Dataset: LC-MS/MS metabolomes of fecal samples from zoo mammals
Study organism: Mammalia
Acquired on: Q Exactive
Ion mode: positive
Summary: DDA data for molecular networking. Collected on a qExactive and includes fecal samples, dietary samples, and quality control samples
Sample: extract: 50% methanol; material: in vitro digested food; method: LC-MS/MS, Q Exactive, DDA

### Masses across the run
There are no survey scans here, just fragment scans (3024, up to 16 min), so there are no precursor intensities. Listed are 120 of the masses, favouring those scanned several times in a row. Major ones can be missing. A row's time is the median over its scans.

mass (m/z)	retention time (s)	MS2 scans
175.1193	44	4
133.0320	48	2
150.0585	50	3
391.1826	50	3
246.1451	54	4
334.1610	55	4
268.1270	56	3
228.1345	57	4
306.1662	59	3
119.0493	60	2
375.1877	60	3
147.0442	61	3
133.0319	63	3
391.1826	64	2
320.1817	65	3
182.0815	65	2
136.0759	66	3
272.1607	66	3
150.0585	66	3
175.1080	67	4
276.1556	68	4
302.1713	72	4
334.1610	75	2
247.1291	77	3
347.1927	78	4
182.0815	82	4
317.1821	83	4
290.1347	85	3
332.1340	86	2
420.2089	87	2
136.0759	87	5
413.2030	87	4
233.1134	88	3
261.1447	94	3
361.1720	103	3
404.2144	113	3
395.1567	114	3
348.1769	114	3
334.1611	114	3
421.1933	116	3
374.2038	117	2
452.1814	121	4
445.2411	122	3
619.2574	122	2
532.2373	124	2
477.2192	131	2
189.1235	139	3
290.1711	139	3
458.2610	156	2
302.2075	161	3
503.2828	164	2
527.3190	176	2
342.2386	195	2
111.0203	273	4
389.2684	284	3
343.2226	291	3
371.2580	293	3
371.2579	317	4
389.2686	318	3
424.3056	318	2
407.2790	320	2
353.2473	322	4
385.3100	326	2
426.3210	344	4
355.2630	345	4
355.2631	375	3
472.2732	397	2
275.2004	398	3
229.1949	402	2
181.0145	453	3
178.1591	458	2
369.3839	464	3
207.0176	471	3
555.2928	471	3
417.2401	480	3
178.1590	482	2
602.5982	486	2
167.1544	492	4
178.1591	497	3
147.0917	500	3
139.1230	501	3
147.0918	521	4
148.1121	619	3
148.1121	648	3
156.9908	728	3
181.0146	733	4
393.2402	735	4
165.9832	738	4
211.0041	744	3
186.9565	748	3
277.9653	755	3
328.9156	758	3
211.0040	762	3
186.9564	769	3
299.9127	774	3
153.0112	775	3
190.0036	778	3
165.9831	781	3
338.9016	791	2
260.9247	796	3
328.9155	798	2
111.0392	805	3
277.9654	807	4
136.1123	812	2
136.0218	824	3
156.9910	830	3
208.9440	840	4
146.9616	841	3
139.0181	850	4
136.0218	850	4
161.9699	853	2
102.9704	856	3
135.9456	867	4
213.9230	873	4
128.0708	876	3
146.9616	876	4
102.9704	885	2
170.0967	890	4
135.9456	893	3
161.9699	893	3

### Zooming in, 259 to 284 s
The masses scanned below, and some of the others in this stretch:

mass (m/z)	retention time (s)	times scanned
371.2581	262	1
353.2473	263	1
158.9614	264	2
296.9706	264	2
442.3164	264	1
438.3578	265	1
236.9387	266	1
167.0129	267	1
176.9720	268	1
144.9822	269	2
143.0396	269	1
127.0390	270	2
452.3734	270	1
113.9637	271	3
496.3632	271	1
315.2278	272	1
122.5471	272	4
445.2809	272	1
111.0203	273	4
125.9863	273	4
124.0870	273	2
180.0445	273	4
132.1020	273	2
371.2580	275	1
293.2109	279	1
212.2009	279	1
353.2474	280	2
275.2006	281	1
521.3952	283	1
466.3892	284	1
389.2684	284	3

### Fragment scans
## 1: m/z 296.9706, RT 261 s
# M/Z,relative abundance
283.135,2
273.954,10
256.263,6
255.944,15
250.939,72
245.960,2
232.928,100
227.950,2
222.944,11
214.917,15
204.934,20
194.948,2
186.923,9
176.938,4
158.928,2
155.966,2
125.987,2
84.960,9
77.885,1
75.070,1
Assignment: Reads as inorganic or metal-containing ion.

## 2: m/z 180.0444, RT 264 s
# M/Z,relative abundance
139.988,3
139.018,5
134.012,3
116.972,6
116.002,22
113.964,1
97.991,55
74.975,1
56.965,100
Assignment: Reads as calcium adduct ion (CaC6H10N3O+).

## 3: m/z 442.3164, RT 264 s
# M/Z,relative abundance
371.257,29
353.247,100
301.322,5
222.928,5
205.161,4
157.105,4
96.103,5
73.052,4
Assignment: [M+NH4]+ of C24H40O6; best candidate, uncertain: CC(CCC(=O)O)C1CCC2C3C(O)C(O)C4CC(O)CCC4(C)C3CC(O)C12C.
Ranked candidates for C24H40O6 [M+NH4]+: CC(CCC(=O)O)C1CCC2C3C(O)C(O)C4CC(O)CCC4(C)C3CC(O)C12C (0.64); CC(CCC(=O)O)C1CCC2C3C(O)CC4(O)CC(O)CCC4(C)C3CC(O)C12C (0.04); 2b-Hydroxycholate, CC(CCC(=O)O)C1CCC2C3C(O)CC4CC(O)C(O)CC4(C)C3CC(O)C12C (0.03); not listed (0.29)
Fragment ions: 371.257 C24H35O3+; 353.247 C24H33O2+

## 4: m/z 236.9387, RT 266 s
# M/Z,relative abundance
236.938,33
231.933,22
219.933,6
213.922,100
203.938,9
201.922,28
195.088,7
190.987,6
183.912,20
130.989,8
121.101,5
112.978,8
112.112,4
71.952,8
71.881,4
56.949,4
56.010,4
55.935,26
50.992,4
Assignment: Reads as inorganic or metal-containing ion.

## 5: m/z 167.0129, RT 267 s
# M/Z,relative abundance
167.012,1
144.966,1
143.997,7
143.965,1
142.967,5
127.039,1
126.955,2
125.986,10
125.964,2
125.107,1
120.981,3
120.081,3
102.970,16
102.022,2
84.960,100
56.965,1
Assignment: Reads as inorganic or metal-containing ion.

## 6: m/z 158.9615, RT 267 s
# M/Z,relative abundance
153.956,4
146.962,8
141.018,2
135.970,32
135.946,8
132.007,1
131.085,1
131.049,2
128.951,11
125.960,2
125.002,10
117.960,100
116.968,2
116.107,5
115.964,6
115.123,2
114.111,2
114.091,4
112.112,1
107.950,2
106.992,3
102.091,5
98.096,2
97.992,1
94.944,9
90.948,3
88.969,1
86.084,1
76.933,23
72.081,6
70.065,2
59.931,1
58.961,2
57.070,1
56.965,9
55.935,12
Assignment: Reads as salt cluster ion.

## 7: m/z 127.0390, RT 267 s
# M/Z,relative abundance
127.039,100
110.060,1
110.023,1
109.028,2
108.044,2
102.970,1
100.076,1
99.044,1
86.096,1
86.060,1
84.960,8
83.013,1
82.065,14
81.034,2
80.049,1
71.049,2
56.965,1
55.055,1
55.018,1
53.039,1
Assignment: Composition C6H7O3+; not identified further.

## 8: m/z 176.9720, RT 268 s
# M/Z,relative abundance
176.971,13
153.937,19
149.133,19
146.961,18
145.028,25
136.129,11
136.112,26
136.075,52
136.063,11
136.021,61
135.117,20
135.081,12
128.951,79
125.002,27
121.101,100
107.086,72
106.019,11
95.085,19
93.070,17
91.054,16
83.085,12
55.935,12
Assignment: Reads as inorganic or metal-containing ion. A better scan would help confirm this.

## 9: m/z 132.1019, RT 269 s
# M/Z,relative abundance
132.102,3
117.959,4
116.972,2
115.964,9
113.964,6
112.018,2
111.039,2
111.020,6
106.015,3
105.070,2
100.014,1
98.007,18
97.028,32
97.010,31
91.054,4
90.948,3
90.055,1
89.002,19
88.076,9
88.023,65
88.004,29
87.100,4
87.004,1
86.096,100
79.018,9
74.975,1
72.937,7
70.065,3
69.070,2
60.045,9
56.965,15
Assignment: Likely formula C6H13NO2 ([M+H]+, ion C6H14NO2+). Much of the strong signal is not assigned to this ion.

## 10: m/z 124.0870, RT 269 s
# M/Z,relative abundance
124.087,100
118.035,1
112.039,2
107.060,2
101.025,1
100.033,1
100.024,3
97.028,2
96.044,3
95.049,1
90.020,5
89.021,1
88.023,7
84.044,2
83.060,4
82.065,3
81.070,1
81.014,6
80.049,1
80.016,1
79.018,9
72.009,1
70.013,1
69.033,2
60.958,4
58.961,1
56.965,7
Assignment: Precursor loses NH3 to 107.060. Fragments with one fitting formula: 107.060 C6H7N2+, 95.049 C6H7O+, 83.060 C4H7N2+, 82.065 C5H8N+, 81.070 C6H9+, 80.049 C5H6N+, 69.033 C4H5O+.

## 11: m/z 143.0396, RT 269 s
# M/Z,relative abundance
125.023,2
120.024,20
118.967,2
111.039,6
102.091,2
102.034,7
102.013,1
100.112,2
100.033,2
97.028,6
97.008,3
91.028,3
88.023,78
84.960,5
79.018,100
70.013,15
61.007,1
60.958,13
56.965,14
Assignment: Unassigned.

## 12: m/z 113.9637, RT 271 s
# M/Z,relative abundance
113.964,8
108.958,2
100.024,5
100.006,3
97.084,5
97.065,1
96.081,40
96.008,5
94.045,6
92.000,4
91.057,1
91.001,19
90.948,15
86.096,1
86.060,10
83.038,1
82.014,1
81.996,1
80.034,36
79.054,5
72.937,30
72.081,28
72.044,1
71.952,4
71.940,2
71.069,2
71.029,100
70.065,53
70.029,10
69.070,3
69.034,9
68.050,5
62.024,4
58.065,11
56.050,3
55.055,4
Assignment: Not annotated.

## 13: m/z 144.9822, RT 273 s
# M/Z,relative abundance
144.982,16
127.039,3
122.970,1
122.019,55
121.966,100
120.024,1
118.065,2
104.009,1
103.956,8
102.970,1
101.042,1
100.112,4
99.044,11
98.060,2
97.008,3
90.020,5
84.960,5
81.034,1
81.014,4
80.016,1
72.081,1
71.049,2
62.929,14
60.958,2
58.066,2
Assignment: Reads as inorganic or metal-containing ion. A better scan would help confirm this.

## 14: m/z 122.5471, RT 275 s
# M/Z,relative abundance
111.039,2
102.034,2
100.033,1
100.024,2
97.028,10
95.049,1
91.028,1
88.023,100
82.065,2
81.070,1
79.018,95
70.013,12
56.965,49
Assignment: Unassigned.

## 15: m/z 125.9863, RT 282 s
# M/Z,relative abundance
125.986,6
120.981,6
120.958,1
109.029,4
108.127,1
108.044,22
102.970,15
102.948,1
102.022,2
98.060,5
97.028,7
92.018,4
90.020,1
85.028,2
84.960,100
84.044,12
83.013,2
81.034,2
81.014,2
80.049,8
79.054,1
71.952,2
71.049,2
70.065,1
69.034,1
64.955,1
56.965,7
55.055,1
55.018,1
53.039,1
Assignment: Reads as calcium adduct ion (CaC3H4NO2+).

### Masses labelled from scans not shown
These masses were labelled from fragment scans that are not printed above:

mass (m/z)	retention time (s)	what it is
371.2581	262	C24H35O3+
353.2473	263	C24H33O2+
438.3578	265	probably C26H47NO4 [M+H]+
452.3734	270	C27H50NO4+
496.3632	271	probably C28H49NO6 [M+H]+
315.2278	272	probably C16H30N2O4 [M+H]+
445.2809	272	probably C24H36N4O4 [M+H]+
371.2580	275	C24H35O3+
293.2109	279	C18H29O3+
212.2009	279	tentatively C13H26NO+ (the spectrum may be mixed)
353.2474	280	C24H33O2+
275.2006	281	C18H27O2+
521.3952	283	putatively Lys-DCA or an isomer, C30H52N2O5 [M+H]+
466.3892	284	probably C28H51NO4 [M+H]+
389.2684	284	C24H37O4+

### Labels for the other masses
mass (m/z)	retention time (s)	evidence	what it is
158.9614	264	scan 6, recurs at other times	probably a salt cluster ion (perhaps background, or a peak's tail)
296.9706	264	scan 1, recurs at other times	probably an inorganic or metal-containing ion (perhaps background, or a peak's tail)
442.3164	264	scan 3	tentatively CC(CCC(=O)O)C1CCC2C3C(O)C(O)C4CC(O)CCC4(C)C3CC(O)C12C, C24H40O6 [M+NH4]+
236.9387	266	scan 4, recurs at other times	probably an inorganic or metal-containing ion (perhaps background, or a peak's tail)
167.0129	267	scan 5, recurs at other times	probably an inorganic or metal-containing ion (perhaps background, or a peak's tail)
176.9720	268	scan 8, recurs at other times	probably an inorganic or metal-containing ion (perhaps background, or a peak's tail)
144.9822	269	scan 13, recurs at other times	probably an inorganic or metal-containing ion (perhaps background, or a peak's tail)
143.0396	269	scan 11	not assigned
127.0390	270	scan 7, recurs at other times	probably C6H7O3+ (perhaps background, or a peak's tail)
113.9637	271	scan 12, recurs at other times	not assigned (perhaps background, or a peak's tail)
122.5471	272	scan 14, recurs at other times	not assigned (perhaps background, or a peak's tail)
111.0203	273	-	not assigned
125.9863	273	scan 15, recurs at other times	probably a calcium adduct ion (perhaps background, or a peak's tail)
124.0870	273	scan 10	not assigned
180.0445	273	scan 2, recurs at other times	probably a calcium adduct ion (perhaps background, or a peak's tail)
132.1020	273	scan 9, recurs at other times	probably C6H13NO2 [M+H]+ (the spectrum may be mixed) (perhaps background, or a peak's tail)